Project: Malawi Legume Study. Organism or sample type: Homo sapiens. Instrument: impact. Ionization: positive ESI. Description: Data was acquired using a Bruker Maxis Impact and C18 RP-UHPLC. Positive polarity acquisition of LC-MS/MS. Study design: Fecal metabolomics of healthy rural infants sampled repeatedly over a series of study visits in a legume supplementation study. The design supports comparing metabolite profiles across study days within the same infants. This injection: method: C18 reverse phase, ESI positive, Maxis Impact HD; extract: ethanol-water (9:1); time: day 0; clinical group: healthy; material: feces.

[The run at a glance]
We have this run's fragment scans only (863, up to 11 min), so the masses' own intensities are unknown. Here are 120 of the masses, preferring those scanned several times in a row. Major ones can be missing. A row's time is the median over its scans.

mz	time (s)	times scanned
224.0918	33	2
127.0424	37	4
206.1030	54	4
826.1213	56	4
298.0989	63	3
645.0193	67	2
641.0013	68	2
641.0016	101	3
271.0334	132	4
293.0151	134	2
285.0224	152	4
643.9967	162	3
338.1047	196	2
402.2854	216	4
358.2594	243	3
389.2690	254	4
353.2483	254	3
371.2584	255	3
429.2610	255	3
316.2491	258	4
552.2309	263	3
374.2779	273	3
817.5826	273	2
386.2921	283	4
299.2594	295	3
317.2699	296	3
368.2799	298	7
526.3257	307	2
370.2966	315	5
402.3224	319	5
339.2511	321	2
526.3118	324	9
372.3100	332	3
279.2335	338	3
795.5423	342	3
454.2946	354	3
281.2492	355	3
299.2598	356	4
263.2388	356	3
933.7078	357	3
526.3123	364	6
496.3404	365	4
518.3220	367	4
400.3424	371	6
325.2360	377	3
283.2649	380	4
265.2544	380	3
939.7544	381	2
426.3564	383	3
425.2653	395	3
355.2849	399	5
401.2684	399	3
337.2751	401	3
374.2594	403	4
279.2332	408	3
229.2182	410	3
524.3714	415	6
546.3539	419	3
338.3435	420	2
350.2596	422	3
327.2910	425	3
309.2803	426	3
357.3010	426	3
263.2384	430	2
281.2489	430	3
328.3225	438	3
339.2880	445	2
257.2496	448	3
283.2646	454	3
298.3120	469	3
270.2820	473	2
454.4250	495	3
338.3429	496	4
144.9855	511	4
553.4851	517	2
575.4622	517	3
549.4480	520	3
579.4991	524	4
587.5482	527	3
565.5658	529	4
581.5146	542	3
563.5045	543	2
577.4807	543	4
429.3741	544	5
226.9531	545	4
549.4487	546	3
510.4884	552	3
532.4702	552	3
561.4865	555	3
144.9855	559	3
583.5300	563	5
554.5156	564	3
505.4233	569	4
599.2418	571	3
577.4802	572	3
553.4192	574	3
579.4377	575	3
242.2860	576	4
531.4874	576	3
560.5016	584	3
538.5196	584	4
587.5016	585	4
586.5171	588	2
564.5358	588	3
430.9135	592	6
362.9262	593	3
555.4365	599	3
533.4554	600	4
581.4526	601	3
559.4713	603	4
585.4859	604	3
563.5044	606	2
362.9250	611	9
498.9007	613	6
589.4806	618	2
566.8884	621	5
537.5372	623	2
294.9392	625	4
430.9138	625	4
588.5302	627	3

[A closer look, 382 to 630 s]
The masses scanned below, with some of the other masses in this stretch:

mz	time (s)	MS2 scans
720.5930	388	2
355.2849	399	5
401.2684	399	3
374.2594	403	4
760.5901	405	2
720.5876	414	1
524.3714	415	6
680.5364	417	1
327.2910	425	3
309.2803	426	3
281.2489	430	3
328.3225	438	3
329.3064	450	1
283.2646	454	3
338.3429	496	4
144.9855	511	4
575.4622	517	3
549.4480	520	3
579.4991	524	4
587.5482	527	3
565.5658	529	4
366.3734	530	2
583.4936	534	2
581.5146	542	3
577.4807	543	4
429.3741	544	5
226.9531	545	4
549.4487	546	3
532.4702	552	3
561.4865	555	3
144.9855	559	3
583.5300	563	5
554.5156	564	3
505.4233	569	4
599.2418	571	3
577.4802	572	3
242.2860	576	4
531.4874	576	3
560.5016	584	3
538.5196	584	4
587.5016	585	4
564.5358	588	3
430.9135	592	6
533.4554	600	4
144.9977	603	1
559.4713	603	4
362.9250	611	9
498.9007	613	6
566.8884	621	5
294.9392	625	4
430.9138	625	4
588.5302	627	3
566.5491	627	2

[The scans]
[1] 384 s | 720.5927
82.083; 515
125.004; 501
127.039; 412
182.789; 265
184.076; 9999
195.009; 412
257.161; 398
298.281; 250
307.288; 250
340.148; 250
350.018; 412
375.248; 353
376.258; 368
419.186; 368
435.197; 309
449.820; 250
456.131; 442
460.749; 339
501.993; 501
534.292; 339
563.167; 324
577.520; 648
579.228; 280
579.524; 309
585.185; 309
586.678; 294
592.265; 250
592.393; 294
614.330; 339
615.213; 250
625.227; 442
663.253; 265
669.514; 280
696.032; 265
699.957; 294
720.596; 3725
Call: Probably PC O-32:0, C40H82NO7P, as [M+H]+.
Annotated peaks:
- 127.039 = C6H7O3+
- 184.076 = C12H10NO+
- 577.520 = C37H69O4+
- 720.596 = C40H83NO7P+ (precursor)

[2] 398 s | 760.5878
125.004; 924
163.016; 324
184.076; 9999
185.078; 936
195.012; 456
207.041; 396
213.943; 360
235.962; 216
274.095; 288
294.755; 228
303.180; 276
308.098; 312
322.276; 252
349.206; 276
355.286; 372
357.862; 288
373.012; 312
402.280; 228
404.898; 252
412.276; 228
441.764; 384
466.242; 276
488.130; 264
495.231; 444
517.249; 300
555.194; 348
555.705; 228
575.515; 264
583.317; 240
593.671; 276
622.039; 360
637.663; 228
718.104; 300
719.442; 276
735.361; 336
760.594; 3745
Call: Lipid PC 34:1 (C42H82NO8P, [M+H]+); chains and positions are not fixed.
Annotated peaks:
- 184.076 = C12H10NO+
- 760.594 = C42H83NO8P+ (precursor)

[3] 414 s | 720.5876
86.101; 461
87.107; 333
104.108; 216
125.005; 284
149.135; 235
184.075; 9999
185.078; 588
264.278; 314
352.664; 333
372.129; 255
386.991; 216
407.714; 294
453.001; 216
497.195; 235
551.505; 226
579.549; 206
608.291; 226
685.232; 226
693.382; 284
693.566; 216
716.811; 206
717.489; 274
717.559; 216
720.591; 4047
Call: Level 3: PC O-32:0 | C40H82NO7P | [M+H]+. Only the total of carbons and double bonds is known.
Annotated peaks:
- 184.075 = C12H10NO+
- 720.591 = C40H83NO7P+ (precursor)

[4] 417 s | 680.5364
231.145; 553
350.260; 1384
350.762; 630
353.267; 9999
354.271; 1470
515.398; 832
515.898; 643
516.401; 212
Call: Formula candidates: C40H75NO5P+, score 0.14.

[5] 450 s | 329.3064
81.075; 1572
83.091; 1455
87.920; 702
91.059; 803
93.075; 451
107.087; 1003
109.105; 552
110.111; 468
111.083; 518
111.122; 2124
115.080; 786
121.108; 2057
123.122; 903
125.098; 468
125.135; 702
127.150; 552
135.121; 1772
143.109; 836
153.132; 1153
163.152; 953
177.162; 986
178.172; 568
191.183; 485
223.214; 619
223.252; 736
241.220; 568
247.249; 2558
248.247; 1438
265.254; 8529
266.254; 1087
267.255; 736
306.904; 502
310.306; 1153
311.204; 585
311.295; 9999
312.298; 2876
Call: Composition C20H41O3+; not identified further.
Annotated peaks:
- 107.087 = C8H11+
- 265.254 = C18H33O+
- 311.295 = C20H39O2+ loss of H2O
Structure candidates for C20H40O3 [M+H]+, most likely first:
- 21% Glycol stearate, CCCCCCCCCCCCCCCCCC(=O)OCCO
- 3% 3-hydroxyeicosanoate, CCCCCCCCCCCCCCCCCC(O)CC(=O)O
- 76% something else

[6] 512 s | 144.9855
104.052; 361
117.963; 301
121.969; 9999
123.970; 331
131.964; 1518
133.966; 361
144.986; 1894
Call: Best ion formula, uncertain: C5H2N2NaS+. Some main peaks are unassigned, so the spectrum may be mixed.

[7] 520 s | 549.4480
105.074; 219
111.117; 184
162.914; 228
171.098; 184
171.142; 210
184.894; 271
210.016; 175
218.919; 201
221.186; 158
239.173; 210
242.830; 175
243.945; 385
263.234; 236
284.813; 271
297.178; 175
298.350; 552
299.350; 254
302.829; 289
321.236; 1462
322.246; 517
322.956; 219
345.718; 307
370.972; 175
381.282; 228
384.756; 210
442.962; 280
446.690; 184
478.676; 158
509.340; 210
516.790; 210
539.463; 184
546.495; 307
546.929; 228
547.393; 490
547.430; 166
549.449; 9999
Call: Best ion formula, uncertain: C32H62NaO5+. Another ion of the same compound would help confirm this.

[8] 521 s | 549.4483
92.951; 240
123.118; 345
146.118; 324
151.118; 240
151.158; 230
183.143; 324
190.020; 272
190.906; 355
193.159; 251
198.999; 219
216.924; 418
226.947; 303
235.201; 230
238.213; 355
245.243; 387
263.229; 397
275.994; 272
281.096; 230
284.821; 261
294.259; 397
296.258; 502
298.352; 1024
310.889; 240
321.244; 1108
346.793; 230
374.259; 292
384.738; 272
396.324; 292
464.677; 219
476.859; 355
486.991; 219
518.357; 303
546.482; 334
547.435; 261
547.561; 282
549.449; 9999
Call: Best ion formula, uncertain: C32H62NaO5+. Another ion of the same compound would help confirm this.

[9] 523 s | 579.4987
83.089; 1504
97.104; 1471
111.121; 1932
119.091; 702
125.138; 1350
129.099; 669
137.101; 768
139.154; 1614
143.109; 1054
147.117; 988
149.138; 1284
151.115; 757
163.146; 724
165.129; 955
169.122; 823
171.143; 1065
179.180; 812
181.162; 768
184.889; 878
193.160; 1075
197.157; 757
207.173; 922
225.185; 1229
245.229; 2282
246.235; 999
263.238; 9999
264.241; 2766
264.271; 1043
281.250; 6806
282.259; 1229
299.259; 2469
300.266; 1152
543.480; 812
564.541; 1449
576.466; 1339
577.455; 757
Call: Composition C36H67O5+; not identified further.

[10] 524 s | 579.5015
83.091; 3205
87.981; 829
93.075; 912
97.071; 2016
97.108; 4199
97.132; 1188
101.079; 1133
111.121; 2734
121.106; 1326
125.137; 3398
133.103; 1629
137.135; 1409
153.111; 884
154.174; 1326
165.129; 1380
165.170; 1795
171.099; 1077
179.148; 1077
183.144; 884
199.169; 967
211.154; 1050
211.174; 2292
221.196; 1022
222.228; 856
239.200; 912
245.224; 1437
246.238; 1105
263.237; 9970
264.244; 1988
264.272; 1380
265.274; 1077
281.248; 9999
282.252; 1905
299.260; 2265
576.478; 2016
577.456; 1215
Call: Best ion formula, uncertain: C36H67O5+. Some main peaks are unassigned, so the spectrum may be mixed.

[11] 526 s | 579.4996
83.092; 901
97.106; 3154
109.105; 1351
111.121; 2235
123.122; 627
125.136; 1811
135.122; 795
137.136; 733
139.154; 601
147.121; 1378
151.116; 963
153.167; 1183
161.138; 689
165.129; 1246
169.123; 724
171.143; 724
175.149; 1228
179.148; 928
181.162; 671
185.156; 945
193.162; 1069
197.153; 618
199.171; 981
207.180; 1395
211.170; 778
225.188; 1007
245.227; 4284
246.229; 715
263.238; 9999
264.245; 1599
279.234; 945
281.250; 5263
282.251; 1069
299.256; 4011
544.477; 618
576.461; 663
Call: Composition C36H67O5+; not identified further. This scan alone may not settle the call.

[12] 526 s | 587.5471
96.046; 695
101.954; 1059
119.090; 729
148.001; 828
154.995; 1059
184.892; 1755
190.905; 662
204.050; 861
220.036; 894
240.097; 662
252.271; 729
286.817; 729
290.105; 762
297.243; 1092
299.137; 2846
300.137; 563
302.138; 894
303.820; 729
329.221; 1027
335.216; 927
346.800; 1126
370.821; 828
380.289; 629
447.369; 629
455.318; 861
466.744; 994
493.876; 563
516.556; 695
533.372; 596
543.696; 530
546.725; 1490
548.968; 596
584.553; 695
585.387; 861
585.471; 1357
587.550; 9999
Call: Best ion formula, uncertain: C36H72N2NaO2+. Another ion of the same compound would help confirm this.

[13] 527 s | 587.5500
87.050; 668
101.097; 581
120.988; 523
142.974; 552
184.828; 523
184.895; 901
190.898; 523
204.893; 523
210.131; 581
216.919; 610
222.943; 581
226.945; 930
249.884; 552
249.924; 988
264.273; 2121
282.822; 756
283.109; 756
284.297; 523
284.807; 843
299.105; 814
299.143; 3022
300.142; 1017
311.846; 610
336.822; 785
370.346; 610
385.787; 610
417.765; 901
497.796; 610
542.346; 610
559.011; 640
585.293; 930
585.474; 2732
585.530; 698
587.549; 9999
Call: Best ion formula, uncertain: C36H72N2NaO2+. Another ion of the same compound would help confirm this.

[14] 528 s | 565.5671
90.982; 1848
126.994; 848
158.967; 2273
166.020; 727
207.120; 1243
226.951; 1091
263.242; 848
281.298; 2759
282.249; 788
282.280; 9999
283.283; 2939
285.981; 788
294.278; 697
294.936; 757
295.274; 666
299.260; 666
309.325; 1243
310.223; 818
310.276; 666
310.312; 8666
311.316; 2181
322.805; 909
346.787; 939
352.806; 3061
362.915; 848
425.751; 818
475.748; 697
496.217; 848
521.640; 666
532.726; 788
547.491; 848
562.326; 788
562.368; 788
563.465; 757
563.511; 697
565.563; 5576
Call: Best ion formula, uncertain: C36H73N2O2+.
Annotated peaks:
- 282.280 = C18H36NO+
- 294.278 = C19H36NO+
- 295.274 = C18H35N2O+
- 309.325 = C20H41N2+
- 310.276 = C19H36NO2+
- 310.312 = C20H40NO+
- 565.563 = C36H73N2O2+ (precursor)
Structure candidates for C36H72N2O2 [M+H]+, most likely first:
- 20% N-[2-(hexadecanoylamino)ethyl]octadecanamide, CCCCCCCCCCCCCCCCCC(=O)NCCNC(=O)CCCCCCCCCCCCCCC
- 4% N-[4-(hexadecanoylamino)butyl]hexadecanamide, CCCCCCCCCCCCCCCC(=O)NCCCCNC(=O)CCCCCCCCCCCCCCC
- 76% something else

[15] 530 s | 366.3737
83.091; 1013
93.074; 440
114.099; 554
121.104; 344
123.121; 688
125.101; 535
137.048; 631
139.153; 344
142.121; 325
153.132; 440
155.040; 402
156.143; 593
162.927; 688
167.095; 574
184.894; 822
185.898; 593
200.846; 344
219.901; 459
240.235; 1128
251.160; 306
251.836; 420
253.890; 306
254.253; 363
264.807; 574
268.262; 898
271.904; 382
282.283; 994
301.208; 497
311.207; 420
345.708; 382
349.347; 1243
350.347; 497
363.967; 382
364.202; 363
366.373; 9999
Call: Best ion formula, uncertain: C24H48NO+.

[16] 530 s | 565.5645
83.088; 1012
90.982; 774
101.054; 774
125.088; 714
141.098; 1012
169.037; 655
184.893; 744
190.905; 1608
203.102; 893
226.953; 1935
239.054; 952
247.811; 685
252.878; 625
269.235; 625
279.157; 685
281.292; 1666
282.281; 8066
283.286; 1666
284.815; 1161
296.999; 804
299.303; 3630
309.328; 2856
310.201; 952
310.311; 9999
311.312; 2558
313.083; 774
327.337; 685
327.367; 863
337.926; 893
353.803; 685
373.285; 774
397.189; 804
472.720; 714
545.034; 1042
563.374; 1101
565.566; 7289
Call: Best ion formula, uncertain: C36H73N2O2+.
Annotated peaks:
- 282.281 = C18H36NO+
- 309.328 = C20H41N2+
- 310.311 = C20H40NO+
- 327.337 = C20H43N2O+
- 565.566 = C36H73N2O2+ (precursor)
Structure candidates for C36H72N2O2 [M+H]+, most likely first:
- 35% N-[2-(hexadecanoylamino)ethyl]octadecanamide, CCCCCCCCCCCCCCCCCC(=O)NCCNC(=O)CCCCCCCCCCCCCCC
- 3% N-[4-(hexadecanoylamino)butyl]hexadecanamide, CCCCCCCCCCCCCCCC(=O)NCCCCNC(=O)CCCCCCCCCCCCCCC
- 62% something else

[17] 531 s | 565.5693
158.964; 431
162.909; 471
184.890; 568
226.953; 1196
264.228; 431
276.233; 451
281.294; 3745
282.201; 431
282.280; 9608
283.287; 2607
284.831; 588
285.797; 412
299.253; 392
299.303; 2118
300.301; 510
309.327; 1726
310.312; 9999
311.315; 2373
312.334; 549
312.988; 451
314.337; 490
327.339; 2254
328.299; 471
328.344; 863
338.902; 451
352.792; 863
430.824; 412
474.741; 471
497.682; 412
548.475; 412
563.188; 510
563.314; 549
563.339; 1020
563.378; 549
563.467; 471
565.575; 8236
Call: Formula candidates: C36H73N2O2+, score 0.23.

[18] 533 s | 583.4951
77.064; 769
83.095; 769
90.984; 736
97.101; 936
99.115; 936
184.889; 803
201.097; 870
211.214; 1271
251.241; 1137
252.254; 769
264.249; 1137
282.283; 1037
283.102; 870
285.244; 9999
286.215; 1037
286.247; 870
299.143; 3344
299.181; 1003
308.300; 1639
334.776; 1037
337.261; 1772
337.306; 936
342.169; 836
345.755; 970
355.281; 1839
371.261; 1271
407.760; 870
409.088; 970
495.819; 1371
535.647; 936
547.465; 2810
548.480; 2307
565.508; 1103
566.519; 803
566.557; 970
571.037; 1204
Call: Best ion formula, uncertain: C35H67O6+.

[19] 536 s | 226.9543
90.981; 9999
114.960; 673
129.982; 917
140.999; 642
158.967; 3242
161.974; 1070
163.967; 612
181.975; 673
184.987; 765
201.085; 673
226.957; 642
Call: Reads as salt cluster ion.

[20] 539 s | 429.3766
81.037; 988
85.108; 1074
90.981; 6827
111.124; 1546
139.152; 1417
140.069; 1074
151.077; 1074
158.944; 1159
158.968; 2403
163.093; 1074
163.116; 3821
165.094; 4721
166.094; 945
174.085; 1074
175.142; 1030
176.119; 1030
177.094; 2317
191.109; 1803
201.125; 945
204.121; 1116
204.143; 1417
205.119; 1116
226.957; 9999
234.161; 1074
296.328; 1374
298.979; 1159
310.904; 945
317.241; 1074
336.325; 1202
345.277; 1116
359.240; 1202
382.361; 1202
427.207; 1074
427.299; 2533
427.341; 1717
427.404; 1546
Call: Best ion formula, uncertain: C29H49O2+. This scan alone may not settle the call. Some main peaks are unassigned, so the spectrum may be mixed.

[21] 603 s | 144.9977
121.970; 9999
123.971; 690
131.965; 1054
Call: Reads as inorganic or metal-containing ion.

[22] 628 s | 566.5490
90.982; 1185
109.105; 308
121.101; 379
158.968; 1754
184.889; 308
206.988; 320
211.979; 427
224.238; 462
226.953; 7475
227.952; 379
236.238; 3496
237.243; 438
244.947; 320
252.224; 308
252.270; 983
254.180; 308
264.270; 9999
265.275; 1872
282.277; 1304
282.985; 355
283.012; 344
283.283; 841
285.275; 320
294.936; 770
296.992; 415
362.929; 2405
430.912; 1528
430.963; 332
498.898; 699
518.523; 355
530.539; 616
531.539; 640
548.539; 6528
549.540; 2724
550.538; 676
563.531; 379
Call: Lipid: Cer 36:1;O2 (C36H71NO3, [M+H]+).
Annotated peaks:
- 224.238 = C15H30N+
- 236.238 = C16H30N+
- 252.270 = C17H34N+
- 264.270 = C18H34N+
- 548.539 = C36H70NO2+ loss of H2O

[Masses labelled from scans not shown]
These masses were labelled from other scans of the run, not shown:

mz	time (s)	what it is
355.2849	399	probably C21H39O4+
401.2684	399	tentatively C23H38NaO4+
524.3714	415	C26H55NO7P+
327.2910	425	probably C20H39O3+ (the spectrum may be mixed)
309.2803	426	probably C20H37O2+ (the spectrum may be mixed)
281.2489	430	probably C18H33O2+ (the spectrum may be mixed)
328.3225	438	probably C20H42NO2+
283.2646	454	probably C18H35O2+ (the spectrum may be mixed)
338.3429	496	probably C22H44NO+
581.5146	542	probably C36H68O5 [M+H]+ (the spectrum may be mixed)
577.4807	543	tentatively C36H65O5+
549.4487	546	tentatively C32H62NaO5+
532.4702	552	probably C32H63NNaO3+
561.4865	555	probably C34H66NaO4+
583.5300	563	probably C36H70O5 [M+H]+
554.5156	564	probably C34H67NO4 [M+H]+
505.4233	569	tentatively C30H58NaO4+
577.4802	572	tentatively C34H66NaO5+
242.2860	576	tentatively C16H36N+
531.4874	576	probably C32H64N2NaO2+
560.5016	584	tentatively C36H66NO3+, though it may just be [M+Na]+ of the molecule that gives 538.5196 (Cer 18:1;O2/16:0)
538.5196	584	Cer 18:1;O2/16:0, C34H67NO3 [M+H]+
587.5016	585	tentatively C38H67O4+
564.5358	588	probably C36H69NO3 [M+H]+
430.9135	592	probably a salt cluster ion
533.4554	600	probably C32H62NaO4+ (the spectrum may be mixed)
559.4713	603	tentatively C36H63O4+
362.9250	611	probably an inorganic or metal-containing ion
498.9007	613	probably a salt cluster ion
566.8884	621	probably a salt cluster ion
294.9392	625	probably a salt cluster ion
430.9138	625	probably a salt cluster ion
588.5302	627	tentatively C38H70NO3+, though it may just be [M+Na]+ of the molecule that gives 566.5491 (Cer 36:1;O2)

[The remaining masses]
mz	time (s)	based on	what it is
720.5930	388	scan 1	likely PC O-32:0, C40H82NO7P [M+H]+
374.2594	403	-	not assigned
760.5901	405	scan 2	PC 34:1, C42H82NO8P [M+H]+
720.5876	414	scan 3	PC O-32:0, C40H82NO7P [M+H]+
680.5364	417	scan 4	not assigned
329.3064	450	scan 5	C20H41O3+
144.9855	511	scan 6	tentatively C5H2N2NaS+ (the spectrum may be mixed)
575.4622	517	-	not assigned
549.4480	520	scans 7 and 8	tentatively C32H62NaO5+
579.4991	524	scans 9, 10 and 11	probably C36H67O5+
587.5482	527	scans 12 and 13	tentatively C36H72N2NaO2+
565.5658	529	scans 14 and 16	tentatively C36H73N2O2+
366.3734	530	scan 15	tentatively C24H48NO+
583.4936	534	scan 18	tentatively C35H67O6+
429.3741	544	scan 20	tentatively C29H49O2+ (the spectrum may be mixed)
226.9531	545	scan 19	probably a salt cluster ion
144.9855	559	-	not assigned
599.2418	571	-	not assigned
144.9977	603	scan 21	probably an inorganic or metal-containing ion
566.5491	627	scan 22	Cer 36:1;O2, C36H71NO3 [M+H]+